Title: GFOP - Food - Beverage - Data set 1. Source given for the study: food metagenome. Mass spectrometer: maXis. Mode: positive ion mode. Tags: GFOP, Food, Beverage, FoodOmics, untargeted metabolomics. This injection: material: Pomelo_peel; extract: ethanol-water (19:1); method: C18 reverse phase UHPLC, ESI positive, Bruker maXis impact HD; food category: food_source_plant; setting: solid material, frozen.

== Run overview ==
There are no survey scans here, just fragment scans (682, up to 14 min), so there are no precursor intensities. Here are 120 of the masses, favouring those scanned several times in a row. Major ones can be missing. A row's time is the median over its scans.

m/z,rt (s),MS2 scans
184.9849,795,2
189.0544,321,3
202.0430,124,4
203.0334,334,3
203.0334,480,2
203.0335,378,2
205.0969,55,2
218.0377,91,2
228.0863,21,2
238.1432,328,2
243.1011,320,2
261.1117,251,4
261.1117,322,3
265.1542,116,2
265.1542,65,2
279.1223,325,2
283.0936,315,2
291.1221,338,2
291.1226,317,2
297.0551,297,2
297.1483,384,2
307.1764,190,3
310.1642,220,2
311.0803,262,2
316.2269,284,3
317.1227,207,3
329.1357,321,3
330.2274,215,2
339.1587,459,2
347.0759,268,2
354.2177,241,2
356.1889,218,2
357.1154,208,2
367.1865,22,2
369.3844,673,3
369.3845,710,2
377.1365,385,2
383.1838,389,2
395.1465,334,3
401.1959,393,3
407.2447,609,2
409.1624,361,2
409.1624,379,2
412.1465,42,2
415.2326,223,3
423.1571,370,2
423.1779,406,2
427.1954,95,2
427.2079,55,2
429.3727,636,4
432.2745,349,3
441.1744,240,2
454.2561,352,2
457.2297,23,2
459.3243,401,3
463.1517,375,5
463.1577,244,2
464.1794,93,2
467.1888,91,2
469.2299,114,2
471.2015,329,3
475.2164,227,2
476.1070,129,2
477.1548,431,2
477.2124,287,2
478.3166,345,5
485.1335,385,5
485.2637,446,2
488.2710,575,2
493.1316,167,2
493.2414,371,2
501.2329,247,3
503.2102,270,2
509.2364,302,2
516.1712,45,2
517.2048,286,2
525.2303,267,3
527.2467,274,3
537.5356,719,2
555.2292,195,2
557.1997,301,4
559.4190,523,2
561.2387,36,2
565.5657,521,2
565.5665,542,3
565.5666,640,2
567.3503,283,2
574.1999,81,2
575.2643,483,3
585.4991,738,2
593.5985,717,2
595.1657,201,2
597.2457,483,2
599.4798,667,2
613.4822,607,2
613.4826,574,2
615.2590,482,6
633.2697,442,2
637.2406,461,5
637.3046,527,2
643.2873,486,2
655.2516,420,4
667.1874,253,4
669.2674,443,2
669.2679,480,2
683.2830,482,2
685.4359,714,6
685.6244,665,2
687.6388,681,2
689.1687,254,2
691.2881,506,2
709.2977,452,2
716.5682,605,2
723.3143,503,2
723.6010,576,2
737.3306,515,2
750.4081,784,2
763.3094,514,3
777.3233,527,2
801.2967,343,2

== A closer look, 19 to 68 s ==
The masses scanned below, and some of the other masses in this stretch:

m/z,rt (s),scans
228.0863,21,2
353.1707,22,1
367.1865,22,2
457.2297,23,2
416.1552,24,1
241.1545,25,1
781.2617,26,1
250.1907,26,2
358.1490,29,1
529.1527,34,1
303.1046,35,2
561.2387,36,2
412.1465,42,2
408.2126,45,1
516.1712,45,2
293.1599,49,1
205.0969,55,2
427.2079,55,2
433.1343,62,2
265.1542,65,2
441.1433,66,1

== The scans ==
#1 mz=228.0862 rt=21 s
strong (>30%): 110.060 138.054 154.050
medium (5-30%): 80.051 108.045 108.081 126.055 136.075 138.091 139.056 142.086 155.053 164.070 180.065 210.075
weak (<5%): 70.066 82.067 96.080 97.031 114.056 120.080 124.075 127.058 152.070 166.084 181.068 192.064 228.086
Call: Ion formula C10H14NO5+; adduct and structure open.
Assigned peaks:
  228.086 = C10H14NO5+ precursor
  210.075 = C10H12NO4+ (loss of H2O)
  192.064 = C10H10NO3+ (loss of 2 H2O)
  180.065 = C9H10NO3+ (loss of CH4O2)
  164.070 = C9H10NO2+ (loss of CH2O2 + H2O)
  154.050 = C7H8NO3+ (loss of C3H6O2)
  142.086 = C7H12NO2+ (loss of C3H2O3)
  138.091 = C8H12NO+ (loss of C2H2O4)
  138.054 = C7H8NO2+ (loss of C3H6O3)
  136.075 = C8H10NO+ (loss of C2H4O4)
  126.055 = C6H8NO2+ (loss of C4H6O3)
  110.060 = C6H8NO+ (loss of C4H6O4)
  108.081 = C7H10N+ (loss of C3H4O5)
  108.045 = C6H6NO+ (loss of C4H8O4)

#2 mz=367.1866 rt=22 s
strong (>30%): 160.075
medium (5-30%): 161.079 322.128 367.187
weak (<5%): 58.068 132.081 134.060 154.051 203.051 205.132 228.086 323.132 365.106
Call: [M+H]+ of C18H26N2O6; a weak lead is CN(C)CCc1c[nH]c2ccc(OC3OC(CO)C(O)C(O)C3O)cc12 or something close to it.
Assigned peaks:
  367.187 = C18H27N2O6+ precursor
  322.128 = C16H20NO6+ (loss of C2H7N)
  160.075 = C10H10NO+

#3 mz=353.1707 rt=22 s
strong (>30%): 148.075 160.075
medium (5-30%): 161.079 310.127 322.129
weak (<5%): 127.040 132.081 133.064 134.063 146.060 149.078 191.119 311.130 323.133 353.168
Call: [M+H]+ of C17H24N2O6; a weak lead is CNCCc1c[nH]c2ccc(OC3OC(CO)C(O)C(O)C3O)cc12 or something close to it.
Assigned peaks:
  353.168 = C17H25N2O6+ precursor
  322.129 = C16H20NO6+ (loss of CH5N)
  310.127 = C15H20NO6+ (loss of C2H5N)
  160.075 = C10H10NO+ (loss of C7H15NO5)
  148.075 = C9H10NO+

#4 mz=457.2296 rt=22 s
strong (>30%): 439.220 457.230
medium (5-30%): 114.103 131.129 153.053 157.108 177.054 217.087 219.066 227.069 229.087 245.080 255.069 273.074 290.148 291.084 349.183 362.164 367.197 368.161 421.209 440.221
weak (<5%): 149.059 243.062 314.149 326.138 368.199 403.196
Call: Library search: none. Formula: undetermined. Neutral losses: H2O to 439.220, 2 H2O to 421.209. Small ions: 157.108 C6H13N4O+, 131.129 C5H15N4+.

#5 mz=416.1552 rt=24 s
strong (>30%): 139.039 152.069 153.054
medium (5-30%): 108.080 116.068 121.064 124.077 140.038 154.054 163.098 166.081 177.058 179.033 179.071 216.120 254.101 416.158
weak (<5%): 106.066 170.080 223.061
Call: Best ion formula, uncertain: C18H26NO10+.
Assigned peaks:
  416.158 = C18H26NO10+ precursor
  254.101 = C12H16NO5+ (loss of C6H10O5)
  223.061 = C11H11O5+ (loss of C7H15NO5)
  179.071 = C10H11O3+
  170.080 = C8H12NO3+
  153.054 = C8H9O3+
  139.039 = C7H7O3+
  121.064 = C8H9O+
  108.080 = C7H10N+
  106.066 = C7H8N+

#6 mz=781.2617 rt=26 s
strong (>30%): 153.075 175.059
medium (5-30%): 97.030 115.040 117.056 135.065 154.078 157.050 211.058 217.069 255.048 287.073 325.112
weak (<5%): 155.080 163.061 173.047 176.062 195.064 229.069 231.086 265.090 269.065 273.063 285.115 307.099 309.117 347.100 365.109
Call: Best ion formula, uncertain: C29H49O24+.
Assigned peaks:
  325.112 = C12H21O10+
  269.065 = C12H13O7+
  231.086 = C10H15O6+
  195.064 = C10H11O4+
  175.059 = C7H11O5+
  163.061 = C6H11O5+
  157.050 = C7H9O4+
  153.075 = C5H13O5+
  135.065 = C5H11O4+

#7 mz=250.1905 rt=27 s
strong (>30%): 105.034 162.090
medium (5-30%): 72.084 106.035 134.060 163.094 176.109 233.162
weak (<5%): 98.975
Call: C14H24N3O+; most likely C14H23N3O as [M+H]+. No structure assigned.
Assigned peaks:
  162.090 = C10H12NO+ (loss of C4H12N2)
  134.060 = C8H8NO+ (loss of C6H16N2)
  105.034 = C7H5O+ (loss of C7H19N3)
Possible structures for C14H23N3O [M+H]+ (probability):
  N-[4-(3-aminopropylamino)butyl]benzamide, NCCCNCCCCNC(=O)c1ccccc1: 30%
  N-[3-(4-aminobutylamino)propyl]benzamide, NCCCCNCCCNC(=O)c1ccccc1 (in silico): 12%
  other: 58%

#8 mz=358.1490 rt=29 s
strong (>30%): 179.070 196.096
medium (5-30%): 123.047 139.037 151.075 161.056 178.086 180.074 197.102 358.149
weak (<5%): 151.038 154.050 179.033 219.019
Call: Best ion formula, uncertain: C16H24NO8+.
Assigned peaks:
  358.149 = C16H24NO8+ precursor
  196.096 = C10H14NO3+ (loss of C6H10O5)
  179.070 = C10H11O3+ (loss of C6H13NO5)
  179.033 = C9H7O4+ (loss of C7H17NO4)
  178.086 = C10H12NO2+ (loss of C6H12O6)
  151.075 = C9H11O2+

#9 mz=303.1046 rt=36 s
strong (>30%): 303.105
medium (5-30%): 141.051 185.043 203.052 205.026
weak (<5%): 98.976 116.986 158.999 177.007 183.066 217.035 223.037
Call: C11H20NaO8+; most likely C11H20O8 as [M+Na]+. No structure assigned.
Assigned peaks:
  303.105 = C11H20NaO8+ precursor
  203.052 = C6H12NaO6+ (loss of C5H8O2)
  185.043 = C6H10NaO5+ (loss of C5H10O3)
  141.051 = C5H10NaO3+ (loss of C6H10O5)

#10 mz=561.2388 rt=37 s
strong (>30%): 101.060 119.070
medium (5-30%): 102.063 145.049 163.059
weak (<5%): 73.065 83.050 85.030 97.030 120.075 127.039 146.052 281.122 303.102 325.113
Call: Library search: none. Formula: undetermined. Small ions: 145.049 C6H9O4+, 119.070 C5H11O3+, 101.060 C5H9O2+.

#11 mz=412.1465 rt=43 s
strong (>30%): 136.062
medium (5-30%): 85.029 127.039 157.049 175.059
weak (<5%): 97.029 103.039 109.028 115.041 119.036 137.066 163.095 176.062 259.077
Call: Best ion formula, uncertain: C16H22N5O8+.
Assigned peaks:
  175.059 = C7H11O5+
  157.049 = C7H9O4+
  136.062 = C5H6N5+
  127.039 = C6H7O3+
  103.039 = C4H7O3+

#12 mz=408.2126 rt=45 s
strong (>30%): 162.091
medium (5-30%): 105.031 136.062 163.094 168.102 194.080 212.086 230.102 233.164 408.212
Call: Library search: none. Formula: undetermined. Small ions: 168.102 C9H14NO2+, 136.062 C5H6N5+.

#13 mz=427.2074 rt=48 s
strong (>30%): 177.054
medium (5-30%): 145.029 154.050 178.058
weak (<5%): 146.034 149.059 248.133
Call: C20H31N2O8+; most likely C20H30N2O8 as [M+H]+. No structure assigned.
Assigned peaks:
  177.054 = C10H9O3+
  154.050 = C7H8NO3+
  149.059 = C9H9O2+
  145.029 = C9H5O2+
Possible structures for C20H30N2O8 [M+H]+ (probability):
  COc1cc(C=CC(=O)NCCCCNCC(=O)C(O)C(O)C(O)CO)ccc1O (in silico): 21%
  other: 79%

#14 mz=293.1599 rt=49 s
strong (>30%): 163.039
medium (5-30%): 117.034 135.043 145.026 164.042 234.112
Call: [M+H]+ of C14H20N4O3; a weak lead is Caffeoylagmatine, NC(N)=NCCCCNC(=O)C=Cc1ccc(O)c(O)c1 or something close to it.
Assigned peaks:
  234.112 = C13H16NO3+ (loss of CH5N3)
  163.039 = C9H7O3+ (loss of C5H14N4)
  135.043 = C6H5N3O+•
  117.034 = C8H5O+ (loss of C6H16N4O2)
Possible structures for C14H20N4O3 [M+H]+ (probability):
  Caffeoylagmatine, NC(N)=NCCCCNC(=O)C=Cc1ccc(O)c(O)c1: 33%
  NCCCCN=C(N)NC(=O)C=Cc1ccc(O)c(O)c1: 4%
  other: 63%

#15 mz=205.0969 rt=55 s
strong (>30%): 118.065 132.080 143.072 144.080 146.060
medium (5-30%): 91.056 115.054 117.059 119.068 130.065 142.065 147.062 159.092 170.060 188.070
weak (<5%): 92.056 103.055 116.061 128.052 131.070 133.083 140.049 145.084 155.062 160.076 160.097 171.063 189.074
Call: [M+H]+ of Tryptophan (C11H12N2O2); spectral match. NC(Cc1c[nH]c2ccccc12)C(=O)O A positional isomer or stereoisomer could give the same spectrum.
Assigned peaks:
  188.070 = C11H10NO2+ (loss of NH3)
  170.060 = C11H8NO+ (loss of H2O + NH3)
  159.092 = C10H11N2+ tryptophan immonium
  146.060 = C9H8NO+ (loss of C2H5NO)
  144.080 = C10H10N+ (loss of CH3NO2)
  143.072 = C10H9N+•
  142.065 = C10H8N+ (loss of CH5NO2)
  132.080 = C9H10N+ (*Cc1c[nH]c2ccccc12)
  130.065 = C9H8N+ indolylmethyl (quinolinium)
  118.065 = C8H8N+ (*c1c[nH]c2ccccc12)
  115.054 = C9H7+ (loss of C2H6N2O2)

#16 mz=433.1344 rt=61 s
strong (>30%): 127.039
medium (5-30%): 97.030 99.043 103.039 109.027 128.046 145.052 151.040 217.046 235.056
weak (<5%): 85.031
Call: Neutral formula C18H24O12 ([M+H]+); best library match Licoagroside B, SMILES Cc1occc(=O)c1OC1OC(COC(=O)CC(C)(O)CC(=O)O)C(O)C(O)C1O. Regioisomers cannot be ruled out by MS2.
Assigned peaks:
  127.039 = C6H7O3+
  103.039 = C4H7O3+
  99.043 = C5H7O2+

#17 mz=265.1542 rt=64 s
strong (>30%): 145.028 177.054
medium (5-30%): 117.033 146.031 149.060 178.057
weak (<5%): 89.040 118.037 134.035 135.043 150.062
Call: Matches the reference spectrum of Feruloylputrescine. Formula C14H20N2O3, ion [M+H]+, structure COc1cc(C=CC(=O)NCCCCN)ccc1O. A positional isomer or stereoisomer could give the same spectrum.
Assigned peaks:
  177.054 = C10H9O3+ feruloyl acylium
  149.060 = C9H9O2+ (*C=Cc1ccc(O)c(OC)c1)
  145.028 = C9H5O2+
  135.043 = C8H7O2+ (loss of C6H14N2O)
  117.033 = C8H5O+ (loss of C6H16N2O2)

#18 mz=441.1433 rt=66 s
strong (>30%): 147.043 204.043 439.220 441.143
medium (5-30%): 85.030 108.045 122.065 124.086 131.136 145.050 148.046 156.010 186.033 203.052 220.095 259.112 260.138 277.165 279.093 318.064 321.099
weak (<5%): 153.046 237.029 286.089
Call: Likely Cc1cc(C)nc(NS(=O)(=O)c2ccc(NC3OC(CO)C(O)C(O)C3O)cc2)n1 (C18H24N4O7S, [M+H]+). This scan alone may not settle the call.
Assigned peaks:
  441.143 = C18H25N4O7S+ precursor
  321.099 = C13H21O7S+ (loss of C5H4N4)
  318.064 = C12H16NO7S+ (*S(=O)(=O)c1ccc(NC2OC(CO)C(O)C(O)C2O)cc1)
  286.089 = C16H16NO2S+ (loss of C2H9N3O5)
  279.093 = C8H15N4O7+ (loss of C10H10S)
  277.165 = C14H21N4O2+ (loss of C4H4O5S)
  260.138 = C14H18N3O2+ (loss of C4H7NO5S)
  259.112 = C14H17N3S+•
  203.052 = C12H11OS+
  156.010 = C6H6NO2S+
  147.043 = C9H7O2+
  124.086 = C6H10N3+ (*Nc1nc(C)cc(C)n1)
  108.045 = C6H6NO+
Possible structures for C18H24N4O7S [M+H]+ (probability):
  Cc1cc(C)nc(NS(=O)(=O)c2ccc(NC3OC(CO)C(O)C(O)C3O)cc2)n1: 72%
  other: 28%

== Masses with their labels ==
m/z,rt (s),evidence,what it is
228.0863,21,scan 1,C10H14NO5+
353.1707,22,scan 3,"tentatively CNCCc1c[nH]c2ccc(OC3OC(CO)C(O)C(O)C3O)cc12 or an isomer, C17H24N2O6 [M+H]+"
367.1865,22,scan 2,"tentatively CN(C)CCc1c[nH]c2ccc(OC3OC(CO)C(O)C(O)C3O)cc12 or an isomer, C18H26N2O6 [M+H]+"
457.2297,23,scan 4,unlabelled
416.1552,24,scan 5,tentatively C18H26NO10+
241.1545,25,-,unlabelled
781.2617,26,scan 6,tentatively C29H49O24+
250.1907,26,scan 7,probably C14H23N3O [M+H]+
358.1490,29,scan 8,tentatively C16H24NO8+
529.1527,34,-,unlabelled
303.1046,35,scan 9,probably C11H20O8 [M+Na]+
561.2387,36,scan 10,unlabelled
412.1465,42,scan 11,tentatively C16H22N5O8+
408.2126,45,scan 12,unlabelled
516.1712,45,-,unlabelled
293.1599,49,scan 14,"tentatively Caffeoylagmatine or an isomer, C14H20N4O3 [M+H]+"
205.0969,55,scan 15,"putatively Tryptophan, C11H12N2O2 [M+H]+"
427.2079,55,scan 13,probably C20H30N2O8 [M+H]+
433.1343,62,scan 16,"putatively Licoagroside B or an isomer, C18H24O12 [M+H]+"
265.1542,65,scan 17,"putatively Feruloylputrescine, C14H20N2O3 [M+H]+"
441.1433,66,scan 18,"likely Cc1cc(C)nc(NS(=O)(=O)c2ccc(NC3OC(CO)C(O)C(O)C3O)cc2)n1, C18H24N4O7S [M+H]+"